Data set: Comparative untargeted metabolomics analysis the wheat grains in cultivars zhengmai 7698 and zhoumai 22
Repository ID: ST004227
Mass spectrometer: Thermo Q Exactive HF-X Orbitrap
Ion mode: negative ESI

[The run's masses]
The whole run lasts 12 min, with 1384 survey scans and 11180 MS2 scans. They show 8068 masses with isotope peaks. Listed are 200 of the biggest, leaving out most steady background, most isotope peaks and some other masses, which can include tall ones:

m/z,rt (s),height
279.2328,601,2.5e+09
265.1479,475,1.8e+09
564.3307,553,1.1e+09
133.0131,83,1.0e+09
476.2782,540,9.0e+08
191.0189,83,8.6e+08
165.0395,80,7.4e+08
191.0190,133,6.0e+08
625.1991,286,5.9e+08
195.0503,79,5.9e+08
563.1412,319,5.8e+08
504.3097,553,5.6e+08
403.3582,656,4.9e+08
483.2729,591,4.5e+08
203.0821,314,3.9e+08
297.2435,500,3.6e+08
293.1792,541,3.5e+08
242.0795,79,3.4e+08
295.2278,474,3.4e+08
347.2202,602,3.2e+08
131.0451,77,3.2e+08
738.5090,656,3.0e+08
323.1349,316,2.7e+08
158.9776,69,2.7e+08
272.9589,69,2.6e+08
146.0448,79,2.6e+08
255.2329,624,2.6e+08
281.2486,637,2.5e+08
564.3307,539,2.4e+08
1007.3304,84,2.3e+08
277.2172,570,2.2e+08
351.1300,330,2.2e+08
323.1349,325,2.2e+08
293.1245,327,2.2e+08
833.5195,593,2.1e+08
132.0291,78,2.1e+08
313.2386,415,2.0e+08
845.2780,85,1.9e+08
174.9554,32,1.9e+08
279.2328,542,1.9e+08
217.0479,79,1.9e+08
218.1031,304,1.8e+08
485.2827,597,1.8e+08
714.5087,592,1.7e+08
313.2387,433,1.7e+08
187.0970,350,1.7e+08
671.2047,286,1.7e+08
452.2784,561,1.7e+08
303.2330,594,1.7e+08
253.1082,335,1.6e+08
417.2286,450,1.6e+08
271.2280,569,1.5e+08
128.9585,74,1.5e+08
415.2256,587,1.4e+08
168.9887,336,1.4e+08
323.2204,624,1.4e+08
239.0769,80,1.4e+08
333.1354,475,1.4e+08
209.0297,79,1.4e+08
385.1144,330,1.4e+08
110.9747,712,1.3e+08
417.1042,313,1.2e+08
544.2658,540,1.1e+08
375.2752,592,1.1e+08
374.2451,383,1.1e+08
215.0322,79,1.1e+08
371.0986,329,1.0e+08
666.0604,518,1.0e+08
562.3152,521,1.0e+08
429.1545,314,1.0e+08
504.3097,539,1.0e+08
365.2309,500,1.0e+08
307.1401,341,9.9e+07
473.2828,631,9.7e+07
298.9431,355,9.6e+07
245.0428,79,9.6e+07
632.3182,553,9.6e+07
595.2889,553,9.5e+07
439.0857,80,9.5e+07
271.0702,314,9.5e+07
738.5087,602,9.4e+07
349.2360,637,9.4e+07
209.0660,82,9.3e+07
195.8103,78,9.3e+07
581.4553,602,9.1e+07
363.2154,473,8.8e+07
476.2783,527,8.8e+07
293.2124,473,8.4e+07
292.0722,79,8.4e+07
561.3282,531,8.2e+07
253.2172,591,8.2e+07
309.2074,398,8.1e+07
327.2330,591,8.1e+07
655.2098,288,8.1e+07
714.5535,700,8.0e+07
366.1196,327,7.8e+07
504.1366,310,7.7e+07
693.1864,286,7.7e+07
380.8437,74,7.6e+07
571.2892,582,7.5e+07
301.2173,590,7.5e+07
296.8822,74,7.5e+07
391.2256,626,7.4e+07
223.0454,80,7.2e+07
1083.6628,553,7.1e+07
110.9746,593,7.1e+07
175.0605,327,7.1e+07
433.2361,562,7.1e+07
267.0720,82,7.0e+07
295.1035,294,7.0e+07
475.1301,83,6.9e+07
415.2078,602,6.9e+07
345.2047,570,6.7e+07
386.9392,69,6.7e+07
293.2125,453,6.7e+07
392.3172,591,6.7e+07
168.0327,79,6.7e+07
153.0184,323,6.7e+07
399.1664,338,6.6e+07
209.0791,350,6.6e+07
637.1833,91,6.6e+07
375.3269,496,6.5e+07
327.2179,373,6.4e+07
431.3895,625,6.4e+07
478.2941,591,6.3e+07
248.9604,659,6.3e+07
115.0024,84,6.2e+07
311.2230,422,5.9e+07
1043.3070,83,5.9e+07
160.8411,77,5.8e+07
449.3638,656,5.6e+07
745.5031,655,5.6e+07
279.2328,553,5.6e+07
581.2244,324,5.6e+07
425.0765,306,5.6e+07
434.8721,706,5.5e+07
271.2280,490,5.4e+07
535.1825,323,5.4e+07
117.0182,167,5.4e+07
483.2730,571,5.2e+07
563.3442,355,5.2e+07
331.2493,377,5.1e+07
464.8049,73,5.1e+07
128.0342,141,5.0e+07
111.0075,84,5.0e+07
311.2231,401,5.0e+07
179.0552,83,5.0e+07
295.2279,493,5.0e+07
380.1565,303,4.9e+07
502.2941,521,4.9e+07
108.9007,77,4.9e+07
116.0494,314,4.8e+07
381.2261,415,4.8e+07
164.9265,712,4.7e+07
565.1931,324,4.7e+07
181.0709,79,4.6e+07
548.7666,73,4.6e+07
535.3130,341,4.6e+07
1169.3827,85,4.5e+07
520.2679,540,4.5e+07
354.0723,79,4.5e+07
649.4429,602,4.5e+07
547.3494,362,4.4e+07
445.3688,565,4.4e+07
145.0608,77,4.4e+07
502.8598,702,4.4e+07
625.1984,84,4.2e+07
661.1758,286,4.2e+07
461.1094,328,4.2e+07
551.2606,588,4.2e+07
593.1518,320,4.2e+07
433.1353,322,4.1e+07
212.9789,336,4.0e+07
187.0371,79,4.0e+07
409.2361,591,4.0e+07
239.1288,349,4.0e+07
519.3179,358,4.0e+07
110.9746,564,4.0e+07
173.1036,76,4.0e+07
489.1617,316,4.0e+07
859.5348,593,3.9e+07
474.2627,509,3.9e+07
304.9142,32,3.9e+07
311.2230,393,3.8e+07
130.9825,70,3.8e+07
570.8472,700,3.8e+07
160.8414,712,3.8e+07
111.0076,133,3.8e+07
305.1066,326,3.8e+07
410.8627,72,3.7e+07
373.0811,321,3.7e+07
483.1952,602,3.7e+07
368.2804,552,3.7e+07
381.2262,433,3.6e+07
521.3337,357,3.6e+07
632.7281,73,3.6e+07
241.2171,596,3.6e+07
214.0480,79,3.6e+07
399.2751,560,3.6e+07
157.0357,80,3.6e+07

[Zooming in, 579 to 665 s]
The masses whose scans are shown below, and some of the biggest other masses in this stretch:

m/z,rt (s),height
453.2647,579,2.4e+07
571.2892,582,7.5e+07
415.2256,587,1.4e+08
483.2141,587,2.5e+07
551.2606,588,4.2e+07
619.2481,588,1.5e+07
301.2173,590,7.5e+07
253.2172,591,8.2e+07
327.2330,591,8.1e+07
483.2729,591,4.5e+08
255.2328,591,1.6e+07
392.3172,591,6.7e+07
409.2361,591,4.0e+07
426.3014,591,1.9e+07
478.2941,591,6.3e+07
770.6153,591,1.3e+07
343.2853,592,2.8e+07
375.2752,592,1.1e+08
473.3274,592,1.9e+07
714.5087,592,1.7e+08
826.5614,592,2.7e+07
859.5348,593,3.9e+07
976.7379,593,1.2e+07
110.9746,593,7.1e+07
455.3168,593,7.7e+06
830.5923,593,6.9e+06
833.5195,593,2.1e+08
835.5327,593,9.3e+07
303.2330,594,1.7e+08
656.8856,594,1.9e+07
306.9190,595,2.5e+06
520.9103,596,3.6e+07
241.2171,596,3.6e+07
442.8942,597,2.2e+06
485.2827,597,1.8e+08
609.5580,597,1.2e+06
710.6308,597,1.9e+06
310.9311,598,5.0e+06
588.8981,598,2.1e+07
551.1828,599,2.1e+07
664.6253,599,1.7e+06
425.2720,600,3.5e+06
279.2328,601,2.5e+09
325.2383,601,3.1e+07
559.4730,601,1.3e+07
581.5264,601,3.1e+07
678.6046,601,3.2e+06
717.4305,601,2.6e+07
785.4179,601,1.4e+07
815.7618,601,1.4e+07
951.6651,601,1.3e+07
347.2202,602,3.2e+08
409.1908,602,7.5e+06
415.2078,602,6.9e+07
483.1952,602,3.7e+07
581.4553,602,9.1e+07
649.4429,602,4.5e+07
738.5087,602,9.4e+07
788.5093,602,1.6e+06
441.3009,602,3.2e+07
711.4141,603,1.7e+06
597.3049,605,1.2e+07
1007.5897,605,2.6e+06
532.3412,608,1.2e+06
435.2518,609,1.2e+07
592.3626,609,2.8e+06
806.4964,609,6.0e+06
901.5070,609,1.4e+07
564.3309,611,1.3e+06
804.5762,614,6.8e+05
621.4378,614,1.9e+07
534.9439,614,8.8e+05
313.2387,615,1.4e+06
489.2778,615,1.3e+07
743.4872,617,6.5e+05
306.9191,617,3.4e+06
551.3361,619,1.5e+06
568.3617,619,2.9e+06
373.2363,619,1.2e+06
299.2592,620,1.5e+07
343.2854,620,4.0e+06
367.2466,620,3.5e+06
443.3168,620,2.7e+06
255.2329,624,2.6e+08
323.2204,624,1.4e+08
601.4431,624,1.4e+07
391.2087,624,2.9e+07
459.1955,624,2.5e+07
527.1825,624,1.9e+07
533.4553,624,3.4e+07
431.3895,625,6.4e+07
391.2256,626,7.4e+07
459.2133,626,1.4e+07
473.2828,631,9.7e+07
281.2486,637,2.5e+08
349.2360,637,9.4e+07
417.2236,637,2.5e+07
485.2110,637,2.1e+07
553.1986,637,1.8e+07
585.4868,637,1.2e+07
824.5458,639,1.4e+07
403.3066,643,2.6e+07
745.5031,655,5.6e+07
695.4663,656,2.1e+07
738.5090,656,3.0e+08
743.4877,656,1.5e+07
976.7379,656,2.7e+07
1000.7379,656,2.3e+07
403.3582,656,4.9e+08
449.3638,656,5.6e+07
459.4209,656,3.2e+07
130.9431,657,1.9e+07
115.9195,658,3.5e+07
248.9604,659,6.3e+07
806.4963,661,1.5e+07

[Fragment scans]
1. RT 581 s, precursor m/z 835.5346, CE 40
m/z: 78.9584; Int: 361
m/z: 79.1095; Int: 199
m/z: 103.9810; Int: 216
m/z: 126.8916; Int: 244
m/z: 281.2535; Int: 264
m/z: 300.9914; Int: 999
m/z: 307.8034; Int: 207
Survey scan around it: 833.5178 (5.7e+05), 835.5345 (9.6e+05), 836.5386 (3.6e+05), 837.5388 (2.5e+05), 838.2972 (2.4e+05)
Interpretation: Ion formula C43H80O13P-; adduct and structure open. This scan alone may not settle the call.

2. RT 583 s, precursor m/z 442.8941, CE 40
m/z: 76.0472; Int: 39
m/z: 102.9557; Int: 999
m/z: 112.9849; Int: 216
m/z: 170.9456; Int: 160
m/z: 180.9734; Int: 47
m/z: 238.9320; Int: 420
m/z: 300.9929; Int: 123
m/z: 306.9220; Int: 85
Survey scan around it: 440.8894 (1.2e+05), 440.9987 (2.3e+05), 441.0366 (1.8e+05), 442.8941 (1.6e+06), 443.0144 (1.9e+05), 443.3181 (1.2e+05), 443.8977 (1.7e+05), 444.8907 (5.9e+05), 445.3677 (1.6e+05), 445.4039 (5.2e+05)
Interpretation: Reads as inorganic or metal-containing ion. (p = 0.80)

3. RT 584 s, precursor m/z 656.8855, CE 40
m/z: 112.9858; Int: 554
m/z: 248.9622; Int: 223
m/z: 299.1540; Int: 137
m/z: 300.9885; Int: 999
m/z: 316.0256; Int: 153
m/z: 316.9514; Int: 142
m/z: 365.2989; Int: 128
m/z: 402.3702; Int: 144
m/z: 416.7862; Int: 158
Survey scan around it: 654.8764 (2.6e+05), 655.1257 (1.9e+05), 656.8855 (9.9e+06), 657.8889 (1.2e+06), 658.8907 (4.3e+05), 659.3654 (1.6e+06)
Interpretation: Reads as inorganic or metal-containing ion. (p = 0.80)

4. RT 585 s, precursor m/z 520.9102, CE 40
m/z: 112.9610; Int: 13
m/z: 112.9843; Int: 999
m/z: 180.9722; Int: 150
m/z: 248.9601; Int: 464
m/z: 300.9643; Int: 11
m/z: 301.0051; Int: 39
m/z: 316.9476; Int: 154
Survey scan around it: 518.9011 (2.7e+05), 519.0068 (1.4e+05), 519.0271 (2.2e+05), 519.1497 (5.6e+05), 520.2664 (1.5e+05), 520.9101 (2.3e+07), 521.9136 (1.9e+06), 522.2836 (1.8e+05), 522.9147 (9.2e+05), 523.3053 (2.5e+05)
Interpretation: Reads as inorganic or metal-containing ion. (p = 0.80)

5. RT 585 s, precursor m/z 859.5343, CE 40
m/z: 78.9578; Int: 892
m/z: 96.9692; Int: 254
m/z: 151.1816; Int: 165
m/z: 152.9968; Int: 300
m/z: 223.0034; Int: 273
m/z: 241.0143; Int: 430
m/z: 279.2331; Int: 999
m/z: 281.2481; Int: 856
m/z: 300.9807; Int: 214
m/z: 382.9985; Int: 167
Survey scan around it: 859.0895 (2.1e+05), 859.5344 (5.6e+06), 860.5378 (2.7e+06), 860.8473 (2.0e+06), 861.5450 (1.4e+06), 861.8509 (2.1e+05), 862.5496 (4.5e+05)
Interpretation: Ion formula C45H80O13P-; adduct and structure open. This scan alone may not settle the call.

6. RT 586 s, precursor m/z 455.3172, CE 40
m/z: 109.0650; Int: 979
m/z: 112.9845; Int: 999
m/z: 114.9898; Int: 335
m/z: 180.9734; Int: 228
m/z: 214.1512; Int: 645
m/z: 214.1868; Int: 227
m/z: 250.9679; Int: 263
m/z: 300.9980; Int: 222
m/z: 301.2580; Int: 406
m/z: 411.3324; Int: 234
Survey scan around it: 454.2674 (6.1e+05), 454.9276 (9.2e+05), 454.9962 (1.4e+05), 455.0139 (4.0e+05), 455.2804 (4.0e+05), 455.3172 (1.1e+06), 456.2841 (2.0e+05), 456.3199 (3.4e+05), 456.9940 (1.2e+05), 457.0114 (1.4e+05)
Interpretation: Ion formula C29H43O4-; adduct and structure open. This scan alone may not settle the call. Some main peaks are unassigned, so the spectrum may be mixed. The spectrum may be mixed.

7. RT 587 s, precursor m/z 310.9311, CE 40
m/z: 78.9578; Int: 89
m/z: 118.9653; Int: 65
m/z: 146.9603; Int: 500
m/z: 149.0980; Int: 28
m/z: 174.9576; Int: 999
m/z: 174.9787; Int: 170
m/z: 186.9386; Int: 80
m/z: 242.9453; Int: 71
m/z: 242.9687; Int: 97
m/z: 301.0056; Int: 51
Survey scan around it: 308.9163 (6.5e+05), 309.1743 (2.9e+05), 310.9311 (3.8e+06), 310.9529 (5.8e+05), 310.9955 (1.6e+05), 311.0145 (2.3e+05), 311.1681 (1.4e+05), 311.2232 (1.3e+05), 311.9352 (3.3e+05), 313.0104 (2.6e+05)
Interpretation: Reads as inorganic or metal-containing ion. (p = 0.80)

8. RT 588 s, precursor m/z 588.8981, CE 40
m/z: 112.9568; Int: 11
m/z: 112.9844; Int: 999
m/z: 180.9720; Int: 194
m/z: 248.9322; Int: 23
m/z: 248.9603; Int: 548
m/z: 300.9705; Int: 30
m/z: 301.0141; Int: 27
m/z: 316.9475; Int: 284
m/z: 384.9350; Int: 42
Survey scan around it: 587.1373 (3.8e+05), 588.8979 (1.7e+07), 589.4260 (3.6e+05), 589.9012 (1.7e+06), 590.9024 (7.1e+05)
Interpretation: Reads as inorganic or metal-containing ion. (p = 0.80)

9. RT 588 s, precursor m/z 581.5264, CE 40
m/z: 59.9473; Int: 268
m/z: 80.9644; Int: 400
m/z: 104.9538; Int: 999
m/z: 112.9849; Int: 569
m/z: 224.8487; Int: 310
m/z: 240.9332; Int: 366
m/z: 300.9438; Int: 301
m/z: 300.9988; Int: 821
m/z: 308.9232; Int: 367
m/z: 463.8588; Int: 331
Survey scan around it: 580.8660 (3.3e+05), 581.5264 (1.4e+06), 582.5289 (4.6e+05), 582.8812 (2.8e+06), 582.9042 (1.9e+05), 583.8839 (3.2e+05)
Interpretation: Reads as inorganic or metal-containing ion. (p = 0.80)

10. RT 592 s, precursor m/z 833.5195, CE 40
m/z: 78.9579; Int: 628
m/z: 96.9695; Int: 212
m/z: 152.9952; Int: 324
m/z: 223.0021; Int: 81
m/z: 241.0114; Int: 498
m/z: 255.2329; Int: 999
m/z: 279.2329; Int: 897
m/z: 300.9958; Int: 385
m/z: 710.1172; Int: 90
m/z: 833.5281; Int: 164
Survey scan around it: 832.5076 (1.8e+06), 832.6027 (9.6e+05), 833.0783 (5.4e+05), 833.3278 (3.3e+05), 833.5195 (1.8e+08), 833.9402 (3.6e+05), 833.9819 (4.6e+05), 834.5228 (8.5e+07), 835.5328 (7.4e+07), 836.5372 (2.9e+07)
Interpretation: phosphatidylinositol; PI 16:0_18:2; C43H79O13P; [M-H]-.
Peaks: m/z 78.9579 O3P-; m/z 96.9695 H2O4P-; m/z 152.9952 C3H6O5P-

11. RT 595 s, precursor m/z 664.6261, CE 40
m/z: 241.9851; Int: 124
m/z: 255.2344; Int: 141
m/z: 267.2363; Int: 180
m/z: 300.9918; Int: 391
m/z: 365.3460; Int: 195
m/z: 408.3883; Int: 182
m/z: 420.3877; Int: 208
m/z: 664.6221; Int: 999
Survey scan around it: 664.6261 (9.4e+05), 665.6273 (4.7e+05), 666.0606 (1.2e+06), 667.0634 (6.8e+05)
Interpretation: Ion formula probably C42H82NO4-. This scan alone may not settle the call.

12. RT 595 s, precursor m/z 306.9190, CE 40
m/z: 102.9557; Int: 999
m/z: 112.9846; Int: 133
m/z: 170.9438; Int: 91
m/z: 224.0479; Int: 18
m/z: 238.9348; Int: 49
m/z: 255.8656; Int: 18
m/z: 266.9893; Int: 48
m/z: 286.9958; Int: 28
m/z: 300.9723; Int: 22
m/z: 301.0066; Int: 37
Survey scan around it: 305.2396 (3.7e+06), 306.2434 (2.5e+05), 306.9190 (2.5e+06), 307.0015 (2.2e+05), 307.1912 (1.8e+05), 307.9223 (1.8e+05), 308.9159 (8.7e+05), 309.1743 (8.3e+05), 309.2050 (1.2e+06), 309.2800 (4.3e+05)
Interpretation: Reads as inorganic or metal-containing ion. (p = 0.80)

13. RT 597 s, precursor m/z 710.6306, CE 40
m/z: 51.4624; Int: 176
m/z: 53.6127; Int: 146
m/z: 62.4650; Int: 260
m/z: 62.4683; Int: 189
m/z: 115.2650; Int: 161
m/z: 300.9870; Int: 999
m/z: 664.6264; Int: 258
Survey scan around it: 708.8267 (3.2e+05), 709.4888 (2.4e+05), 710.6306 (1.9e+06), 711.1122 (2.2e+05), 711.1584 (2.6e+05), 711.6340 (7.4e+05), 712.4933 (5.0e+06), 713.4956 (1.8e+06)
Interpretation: Ion formula probably C43H84NO6-. Another ion of the same compound would help confirm this. Some main peaks are unassigned, so the spectrum may be mixed.

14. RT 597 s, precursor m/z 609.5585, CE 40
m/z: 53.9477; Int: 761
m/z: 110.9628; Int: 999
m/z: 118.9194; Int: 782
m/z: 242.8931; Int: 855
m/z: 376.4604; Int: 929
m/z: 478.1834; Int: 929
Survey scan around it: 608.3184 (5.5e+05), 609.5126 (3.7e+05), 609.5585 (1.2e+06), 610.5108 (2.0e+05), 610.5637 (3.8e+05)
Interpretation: Reads as inorganic or metal-containing ion. (p = 0.65)

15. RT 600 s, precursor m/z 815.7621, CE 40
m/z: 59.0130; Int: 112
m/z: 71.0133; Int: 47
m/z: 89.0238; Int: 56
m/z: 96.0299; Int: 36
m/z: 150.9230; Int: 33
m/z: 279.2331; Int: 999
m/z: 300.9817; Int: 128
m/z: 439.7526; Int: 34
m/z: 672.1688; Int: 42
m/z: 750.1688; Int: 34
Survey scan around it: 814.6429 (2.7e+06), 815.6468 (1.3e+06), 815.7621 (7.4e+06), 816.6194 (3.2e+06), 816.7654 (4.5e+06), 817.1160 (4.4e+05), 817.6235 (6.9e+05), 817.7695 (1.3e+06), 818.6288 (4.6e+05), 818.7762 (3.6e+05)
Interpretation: No confident formula. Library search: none.

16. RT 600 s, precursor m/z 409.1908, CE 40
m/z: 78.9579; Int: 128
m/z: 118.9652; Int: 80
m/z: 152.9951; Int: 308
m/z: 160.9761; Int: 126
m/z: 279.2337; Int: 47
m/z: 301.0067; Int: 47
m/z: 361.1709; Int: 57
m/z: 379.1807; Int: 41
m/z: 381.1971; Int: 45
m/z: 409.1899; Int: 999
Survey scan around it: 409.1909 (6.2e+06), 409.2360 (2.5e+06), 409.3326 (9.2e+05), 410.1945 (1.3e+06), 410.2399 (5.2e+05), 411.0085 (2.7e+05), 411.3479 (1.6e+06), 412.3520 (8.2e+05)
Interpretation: Tentative formulas, best first: C18H35O6P2- 0.38. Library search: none.

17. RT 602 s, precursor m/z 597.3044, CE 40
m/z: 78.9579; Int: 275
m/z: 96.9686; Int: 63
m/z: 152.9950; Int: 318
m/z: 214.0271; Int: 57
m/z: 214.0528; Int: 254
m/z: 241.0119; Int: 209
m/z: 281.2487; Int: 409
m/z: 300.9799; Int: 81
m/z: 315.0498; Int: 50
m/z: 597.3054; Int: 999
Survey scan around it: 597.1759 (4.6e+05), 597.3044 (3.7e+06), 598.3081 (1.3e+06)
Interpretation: LPI 18:1, C27H51O12P, [M-H]-; lysophosphatidylinositol by its class-specific fragments.
Peaks: m/z 78.9579 O3P-; m/z 96.9686 H2O4P-; m/z 152.9950 C3H6O5P-; m/z 597.3054 C27H50O12P- precursor

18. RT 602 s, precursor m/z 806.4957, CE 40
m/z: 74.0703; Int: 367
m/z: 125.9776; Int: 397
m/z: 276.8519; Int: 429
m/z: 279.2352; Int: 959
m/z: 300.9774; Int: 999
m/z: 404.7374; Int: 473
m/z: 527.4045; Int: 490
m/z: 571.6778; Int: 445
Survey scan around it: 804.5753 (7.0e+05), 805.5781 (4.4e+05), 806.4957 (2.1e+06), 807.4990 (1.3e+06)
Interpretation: Ion formula probably C42H74NNaO10P-. Another ion of the same compound would help confirm this.

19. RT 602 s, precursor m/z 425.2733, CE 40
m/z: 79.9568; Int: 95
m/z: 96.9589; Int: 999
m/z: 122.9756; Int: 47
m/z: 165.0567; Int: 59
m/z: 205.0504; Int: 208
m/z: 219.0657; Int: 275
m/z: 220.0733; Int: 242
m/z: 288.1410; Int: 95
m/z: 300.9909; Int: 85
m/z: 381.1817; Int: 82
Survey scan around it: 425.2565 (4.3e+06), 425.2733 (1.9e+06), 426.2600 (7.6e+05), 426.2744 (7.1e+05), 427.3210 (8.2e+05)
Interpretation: Tentative formulas, best first: C24H41O4S- 0.49. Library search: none. The spectrum may be mixed.

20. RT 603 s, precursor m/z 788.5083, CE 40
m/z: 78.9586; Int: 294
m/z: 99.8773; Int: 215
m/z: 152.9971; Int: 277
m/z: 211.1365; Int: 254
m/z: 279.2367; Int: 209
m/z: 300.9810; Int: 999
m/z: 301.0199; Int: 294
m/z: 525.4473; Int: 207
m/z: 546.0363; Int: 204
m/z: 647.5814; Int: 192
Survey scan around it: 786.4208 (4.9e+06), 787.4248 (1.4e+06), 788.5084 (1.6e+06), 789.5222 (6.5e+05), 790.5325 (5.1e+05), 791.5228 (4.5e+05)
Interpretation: Ion formula probably C41H75NO11P-.

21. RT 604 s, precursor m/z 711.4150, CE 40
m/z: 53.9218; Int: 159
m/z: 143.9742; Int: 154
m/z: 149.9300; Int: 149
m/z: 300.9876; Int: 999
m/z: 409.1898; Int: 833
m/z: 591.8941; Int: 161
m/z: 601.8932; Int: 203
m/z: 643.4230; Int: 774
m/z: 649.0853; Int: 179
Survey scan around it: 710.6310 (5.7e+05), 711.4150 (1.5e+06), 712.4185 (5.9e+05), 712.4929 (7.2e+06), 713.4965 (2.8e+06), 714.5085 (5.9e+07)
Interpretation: Tentative formulas, best first: C38H65O8P2- 0.44. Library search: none.

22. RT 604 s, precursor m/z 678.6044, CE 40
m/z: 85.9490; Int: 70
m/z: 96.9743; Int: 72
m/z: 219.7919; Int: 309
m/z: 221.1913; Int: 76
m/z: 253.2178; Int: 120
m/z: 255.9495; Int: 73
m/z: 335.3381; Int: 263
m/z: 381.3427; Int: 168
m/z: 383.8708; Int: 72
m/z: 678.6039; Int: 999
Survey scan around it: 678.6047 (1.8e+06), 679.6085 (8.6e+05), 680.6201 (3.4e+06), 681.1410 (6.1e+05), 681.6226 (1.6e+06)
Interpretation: Reads as inorganic or metal-containing ion. (p = 0.65)

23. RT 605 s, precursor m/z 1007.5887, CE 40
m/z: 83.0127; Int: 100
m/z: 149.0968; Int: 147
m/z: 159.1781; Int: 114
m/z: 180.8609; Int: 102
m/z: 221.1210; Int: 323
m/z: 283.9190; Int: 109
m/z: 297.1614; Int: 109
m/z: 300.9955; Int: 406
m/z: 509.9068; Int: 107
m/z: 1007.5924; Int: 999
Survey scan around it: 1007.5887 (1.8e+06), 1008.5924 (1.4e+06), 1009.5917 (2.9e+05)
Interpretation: No confident formula. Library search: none.

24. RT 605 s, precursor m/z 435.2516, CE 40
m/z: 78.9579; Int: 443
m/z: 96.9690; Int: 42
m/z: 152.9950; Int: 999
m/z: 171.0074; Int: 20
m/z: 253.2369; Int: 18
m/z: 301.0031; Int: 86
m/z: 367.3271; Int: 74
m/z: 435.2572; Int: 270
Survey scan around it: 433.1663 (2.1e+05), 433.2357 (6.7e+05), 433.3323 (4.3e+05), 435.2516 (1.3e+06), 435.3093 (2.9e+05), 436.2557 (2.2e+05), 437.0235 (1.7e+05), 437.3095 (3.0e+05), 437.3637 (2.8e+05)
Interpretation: C21H40O7P-; most likely C21H41O7P as [M-H]-. No structure assigned. (p = 0.99). Class: Glycerophospholipids.
Peaks: m/z 78.9579 O3P-; m/z 96.9690 H2O4P-; m/z 152.9950 C3H6O5P-

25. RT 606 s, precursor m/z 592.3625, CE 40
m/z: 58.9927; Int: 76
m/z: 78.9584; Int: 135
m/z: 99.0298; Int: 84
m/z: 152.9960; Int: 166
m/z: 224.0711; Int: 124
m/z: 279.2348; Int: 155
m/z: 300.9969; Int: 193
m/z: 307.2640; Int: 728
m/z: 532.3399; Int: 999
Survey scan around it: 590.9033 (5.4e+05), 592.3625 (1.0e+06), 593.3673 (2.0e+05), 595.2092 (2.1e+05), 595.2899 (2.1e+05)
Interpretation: Level 3: LPC 20:2 | C28H54NO7P | [M+HCOO]-. Double-bond position and branching are not determined.
Peaks: m/z 78.9584 O3P-; m/z 224.0711 C14H10NO2-

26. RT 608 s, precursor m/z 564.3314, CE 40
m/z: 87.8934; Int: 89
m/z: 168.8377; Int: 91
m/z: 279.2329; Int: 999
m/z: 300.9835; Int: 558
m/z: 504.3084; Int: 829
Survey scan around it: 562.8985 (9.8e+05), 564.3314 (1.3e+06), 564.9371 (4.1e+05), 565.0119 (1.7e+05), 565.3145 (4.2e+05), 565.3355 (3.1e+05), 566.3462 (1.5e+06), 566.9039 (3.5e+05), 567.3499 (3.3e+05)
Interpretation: Level 3: LPC 18:2 | C26H50NO7P | [M+HCOO]-.

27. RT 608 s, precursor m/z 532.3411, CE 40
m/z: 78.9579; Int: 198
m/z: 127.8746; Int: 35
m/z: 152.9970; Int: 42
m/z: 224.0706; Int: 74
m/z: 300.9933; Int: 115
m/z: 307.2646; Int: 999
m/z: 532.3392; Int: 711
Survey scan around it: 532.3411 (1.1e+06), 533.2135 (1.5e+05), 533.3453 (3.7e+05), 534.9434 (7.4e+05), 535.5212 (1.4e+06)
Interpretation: Ion formula C27H51NO7P-; adduct and structure open. Another ion of the same compound would help confirm this.

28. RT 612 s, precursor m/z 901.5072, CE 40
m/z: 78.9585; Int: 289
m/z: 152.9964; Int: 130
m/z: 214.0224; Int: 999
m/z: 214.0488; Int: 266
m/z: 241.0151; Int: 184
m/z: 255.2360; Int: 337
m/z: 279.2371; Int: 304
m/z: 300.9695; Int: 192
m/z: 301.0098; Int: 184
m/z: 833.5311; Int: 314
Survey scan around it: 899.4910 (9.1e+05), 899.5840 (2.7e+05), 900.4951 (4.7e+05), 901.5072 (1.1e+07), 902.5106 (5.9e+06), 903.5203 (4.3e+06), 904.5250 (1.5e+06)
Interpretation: Ion formula probably C44H79NaO15P-. Another ion of the same compound would help confirm this.

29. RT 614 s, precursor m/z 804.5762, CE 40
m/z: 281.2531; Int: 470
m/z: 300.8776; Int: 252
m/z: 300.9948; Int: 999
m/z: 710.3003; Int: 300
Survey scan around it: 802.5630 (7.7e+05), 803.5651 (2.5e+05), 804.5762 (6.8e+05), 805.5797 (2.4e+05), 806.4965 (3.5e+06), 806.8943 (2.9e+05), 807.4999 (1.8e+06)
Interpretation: Ion formula C43H83NO10P-; adduct and structure open. Some main peaks are unassigned, so the spectrum may be mixed.

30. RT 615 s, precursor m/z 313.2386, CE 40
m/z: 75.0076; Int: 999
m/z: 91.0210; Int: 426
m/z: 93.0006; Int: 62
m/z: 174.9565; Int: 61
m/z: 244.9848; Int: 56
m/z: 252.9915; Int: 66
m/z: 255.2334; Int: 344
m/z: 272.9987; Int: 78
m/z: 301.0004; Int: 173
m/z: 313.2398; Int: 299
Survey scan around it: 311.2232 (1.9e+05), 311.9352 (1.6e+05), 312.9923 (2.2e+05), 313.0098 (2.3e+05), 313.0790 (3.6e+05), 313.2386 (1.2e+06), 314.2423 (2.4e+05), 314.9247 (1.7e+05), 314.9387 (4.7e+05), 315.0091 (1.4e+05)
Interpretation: Ion formula C18H33O4-; adduct and structure open. (p = 0.93).
Peaks: m/z 75.0076 C2H3O3-; m/z 313.2398 C18H33O4- precursor

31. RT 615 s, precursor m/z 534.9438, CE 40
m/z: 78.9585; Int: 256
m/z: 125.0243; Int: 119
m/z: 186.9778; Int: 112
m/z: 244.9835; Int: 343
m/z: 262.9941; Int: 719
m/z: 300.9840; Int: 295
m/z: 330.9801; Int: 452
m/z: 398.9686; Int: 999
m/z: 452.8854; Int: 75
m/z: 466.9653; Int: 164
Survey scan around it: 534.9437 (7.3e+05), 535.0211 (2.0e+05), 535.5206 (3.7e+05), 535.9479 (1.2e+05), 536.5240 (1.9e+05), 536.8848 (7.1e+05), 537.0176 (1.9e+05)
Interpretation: Reads as inorganic or metal-containing ion. (p = 0.80)

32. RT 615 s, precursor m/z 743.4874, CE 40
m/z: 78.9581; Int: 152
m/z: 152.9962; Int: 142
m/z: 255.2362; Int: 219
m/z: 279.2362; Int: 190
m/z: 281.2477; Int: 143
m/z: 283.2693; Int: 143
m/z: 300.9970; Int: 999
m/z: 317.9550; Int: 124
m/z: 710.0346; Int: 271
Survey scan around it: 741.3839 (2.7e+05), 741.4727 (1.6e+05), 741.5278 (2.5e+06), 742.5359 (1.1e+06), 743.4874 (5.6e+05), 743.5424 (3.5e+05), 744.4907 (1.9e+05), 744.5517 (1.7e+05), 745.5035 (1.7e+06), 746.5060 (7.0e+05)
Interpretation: Ion formula probably C40H72O10P-. This scan alone may not settle the call.

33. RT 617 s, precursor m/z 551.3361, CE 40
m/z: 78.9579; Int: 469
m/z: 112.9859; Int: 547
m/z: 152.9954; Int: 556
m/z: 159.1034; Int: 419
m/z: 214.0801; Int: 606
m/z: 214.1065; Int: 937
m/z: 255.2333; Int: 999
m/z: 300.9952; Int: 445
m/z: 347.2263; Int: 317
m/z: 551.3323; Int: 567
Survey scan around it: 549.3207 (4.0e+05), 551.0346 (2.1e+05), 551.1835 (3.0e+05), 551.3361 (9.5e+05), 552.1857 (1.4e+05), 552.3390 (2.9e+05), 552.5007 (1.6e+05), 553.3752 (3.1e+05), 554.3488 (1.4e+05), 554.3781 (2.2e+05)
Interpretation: Ion formula C27H52O9P-; adduct and structure open. This scan alone may not settle the call.

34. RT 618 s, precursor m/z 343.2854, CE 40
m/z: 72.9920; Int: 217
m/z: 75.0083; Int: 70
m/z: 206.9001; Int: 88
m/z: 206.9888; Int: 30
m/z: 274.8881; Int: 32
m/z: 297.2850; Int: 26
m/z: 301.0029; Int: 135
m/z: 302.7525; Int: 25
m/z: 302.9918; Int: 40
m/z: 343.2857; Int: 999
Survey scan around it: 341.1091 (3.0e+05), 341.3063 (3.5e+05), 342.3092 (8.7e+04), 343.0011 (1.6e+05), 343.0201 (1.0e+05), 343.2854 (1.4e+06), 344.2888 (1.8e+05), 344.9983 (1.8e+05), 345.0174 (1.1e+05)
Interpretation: No confident formula. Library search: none.

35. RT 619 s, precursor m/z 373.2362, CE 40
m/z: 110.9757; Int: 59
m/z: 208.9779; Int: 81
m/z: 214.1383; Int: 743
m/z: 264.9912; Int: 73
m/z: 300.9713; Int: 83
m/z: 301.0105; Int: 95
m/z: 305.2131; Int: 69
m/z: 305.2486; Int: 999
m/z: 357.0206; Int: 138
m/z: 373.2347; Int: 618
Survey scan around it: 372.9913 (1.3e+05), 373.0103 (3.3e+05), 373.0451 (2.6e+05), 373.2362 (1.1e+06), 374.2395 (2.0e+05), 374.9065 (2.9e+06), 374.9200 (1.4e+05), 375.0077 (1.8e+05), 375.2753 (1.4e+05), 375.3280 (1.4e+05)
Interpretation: Ion formula probably C21H34NaO4-. Another ion of the same compound would help confirm this.

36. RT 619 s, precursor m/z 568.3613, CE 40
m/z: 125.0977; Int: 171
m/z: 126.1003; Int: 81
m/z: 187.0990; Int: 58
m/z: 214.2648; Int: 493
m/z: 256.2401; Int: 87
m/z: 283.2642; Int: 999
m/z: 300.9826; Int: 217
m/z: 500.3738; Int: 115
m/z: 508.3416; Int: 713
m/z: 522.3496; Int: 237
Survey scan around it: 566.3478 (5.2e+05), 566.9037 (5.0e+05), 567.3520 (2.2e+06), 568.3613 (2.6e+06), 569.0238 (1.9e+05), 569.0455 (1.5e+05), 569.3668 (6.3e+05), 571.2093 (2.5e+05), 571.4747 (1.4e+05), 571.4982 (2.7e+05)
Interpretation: Ion formula C27H55NO9P-; adduct and structure open.

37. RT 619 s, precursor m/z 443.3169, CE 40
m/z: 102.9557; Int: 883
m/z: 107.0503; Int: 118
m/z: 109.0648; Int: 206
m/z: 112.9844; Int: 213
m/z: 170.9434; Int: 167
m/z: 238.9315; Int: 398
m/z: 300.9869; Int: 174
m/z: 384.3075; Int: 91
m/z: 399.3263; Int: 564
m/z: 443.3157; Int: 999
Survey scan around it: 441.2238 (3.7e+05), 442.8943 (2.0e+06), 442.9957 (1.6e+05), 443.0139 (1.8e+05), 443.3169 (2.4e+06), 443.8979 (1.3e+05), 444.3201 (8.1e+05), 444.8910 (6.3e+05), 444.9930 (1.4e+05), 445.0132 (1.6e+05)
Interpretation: Ion formula probably C28H43O4-. This scan alone may not settle the call. The spectrum may be mixed.

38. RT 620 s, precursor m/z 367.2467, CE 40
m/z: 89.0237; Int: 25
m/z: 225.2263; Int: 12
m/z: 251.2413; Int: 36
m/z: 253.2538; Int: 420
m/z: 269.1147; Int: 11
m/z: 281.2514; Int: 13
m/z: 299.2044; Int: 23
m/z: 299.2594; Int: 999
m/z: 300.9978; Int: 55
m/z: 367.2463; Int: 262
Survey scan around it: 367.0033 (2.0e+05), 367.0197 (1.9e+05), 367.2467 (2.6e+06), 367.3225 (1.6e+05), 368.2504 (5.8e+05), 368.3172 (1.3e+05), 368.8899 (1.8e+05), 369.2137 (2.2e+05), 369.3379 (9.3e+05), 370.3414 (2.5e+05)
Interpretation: Ion formula probably C21H35O5-.

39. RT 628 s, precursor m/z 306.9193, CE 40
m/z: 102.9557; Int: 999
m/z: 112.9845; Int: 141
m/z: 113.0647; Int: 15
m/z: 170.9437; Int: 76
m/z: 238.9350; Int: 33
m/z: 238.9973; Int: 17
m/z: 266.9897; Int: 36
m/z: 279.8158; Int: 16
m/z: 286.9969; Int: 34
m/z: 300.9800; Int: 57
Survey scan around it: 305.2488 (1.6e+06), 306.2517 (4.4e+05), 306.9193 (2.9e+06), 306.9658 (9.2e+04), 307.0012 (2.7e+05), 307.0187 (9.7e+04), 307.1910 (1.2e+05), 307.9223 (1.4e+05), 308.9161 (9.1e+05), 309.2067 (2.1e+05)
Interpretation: Reads as inorganic or metal-containing ion. (p = 0.80)

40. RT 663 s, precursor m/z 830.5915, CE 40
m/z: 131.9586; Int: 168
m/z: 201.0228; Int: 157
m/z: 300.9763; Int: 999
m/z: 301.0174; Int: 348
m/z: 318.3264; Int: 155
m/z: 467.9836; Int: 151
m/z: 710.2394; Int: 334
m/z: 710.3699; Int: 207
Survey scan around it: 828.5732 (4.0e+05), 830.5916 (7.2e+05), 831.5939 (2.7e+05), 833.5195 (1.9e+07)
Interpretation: Ion formula probably C45H85NO10P-.

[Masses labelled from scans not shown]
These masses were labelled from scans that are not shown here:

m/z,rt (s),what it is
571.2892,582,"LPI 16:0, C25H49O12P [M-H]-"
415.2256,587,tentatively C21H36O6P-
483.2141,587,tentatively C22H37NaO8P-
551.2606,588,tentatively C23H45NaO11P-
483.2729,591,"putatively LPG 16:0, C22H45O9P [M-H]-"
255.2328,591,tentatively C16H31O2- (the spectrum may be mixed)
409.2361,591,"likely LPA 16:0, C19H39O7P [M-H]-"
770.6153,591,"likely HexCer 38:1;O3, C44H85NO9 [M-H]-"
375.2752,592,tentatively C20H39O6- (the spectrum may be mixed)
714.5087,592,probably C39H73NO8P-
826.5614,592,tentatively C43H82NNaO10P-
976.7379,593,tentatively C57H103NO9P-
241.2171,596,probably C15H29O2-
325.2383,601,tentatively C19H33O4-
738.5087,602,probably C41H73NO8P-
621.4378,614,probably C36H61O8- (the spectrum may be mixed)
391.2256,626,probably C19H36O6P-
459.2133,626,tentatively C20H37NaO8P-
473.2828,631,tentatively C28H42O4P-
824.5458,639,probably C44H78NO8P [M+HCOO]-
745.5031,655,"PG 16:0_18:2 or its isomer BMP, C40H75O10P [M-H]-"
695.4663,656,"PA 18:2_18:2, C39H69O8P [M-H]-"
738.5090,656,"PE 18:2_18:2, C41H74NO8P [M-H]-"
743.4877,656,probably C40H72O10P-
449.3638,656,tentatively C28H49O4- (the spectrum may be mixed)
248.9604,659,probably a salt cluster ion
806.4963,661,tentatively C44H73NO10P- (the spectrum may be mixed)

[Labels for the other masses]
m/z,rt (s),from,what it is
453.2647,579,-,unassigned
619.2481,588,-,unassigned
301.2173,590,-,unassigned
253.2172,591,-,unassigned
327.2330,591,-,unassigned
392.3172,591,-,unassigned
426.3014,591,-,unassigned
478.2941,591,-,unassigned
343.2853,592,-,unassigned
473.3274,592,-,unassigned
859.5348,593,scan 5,probably C45H80O13P-
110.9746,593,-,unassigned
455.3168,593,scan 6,probably C29H43O4- (the spectrum may be mixed)
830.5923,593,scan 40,tentatively C45H85NO10P-
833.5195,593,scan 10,"PI 16:0_18:2, C43H79O13P [M-H]-"
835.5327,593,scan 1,probably C43H80O13P-
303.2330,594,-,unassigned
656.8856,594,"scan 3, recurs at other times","probably an inorganic or metal-containing ion (perhaps background, or a peak's tail)"
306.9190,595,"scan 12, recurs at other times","probably an inorganic or metal-containing ion (perhaps background, or a peak's tail)"
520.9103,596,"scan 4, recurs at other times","probably an inorganic or metal-containing ion (perhaps background, or a peak's tail)"
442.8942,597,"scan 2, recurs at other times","probably an inorganic or metal-containing ion (perhaps background, or a peak's tail)"
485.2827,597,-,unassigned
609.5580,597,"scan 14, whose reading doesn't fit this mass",unassigned
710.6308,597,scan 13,tentatively C43H84NO6- (the spectrum may be mixed)
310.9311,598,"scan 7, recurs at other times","probably an inorganic or metal-containing ion (perhaps background, or a peak's tail)"
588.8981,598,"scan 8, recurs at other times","probably an inorganic or metal-containing ion (perhaps background, or a peak's tail)"
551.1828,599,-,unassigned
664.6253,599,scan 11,tentatively C42H82NO4-
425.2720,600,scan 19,unassigned
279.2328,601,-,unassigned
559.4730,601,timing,probably [2M-H]- of the molecule that gives 325.2383 (tentatively C18H32O2)
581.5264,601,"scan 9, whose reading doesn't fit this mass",unassigned
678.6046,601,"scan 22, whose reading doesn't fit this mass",unassigned
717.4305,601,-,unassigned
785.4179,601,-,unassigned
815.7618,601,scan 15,unassigned
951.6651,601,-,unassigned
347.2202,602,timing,probably [M-H+HCOONa]- of the molecule that gives 325.2383 (tentatively C18H32O2)
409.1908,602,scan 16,unassigned
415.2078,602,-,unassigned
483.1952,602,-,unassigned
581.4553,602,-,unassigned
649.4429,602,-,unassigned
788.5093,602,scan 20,tentatively C41H75NO11P-
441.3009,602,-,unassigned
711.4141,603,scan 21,unassigned
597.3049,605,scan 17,"LPI 18:1, C27H51O12P [M-H]-"
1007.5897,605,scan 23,unassigned
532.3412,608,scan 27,probably C27H51NO7P-
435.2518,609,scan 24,probably C21H41O7P [M-H]-
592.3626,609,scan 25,"LPC 20:2, C28H54NO7P [M+HCOO]-"
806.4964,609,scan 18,tentatively C42H74NNaO10P-
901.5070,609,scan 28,tentatively C44H79NaO15P-
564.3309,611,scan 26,"LPC 18:2, C26H50NO7P [M+HCOO]-"
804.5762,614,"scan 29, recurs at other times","probably C43H83NO10P- (the spectrum may be mixed) (perhaps background, or a peak's tail)"
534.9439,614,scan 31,probably an inorganic or metal-containing ion
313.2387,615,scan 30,C18H33O4-
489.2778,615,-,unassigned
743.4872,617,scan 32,tentatively C40H72O10P-
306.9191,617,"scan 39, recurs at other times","probably an inorganic or metal-containing ion (perhaps background, or a peak's tail)"
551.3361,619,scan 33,probably C27H52O9P-
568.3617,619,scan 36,probably C27H55NO9P-
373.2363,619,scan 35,tentatively C21H34NaO4-
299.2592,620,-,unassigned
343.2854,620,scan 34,unassigned
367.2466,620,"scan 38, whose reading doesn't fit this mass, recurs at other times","unassigned (perhaps background, or a peak's tail)"
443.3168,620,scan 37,tentatively C28H43O4- (the spectrum may be mixed)
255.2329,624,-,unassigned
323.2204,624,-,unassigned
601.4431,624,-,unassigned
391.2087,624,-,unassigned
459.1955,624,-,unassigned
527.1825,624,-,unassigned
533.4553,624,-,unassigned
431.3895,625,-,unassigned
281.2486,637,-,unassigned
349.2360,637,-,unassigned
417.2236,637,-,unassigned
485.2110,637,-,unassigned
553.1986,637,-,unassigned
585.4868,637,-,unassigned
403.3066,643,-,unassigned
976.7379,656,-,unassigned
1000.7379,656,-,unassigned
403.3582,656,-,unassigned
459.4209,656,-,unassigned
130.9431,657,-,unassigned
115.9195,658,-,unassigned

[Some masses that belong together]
- At 601 s, 3 masses probably come from one molecule, C18H32O2: 325.2383 [M+HCOO]-, 347.2202 [M-H+HCOONa]- and 559.4730 [2M-H]-.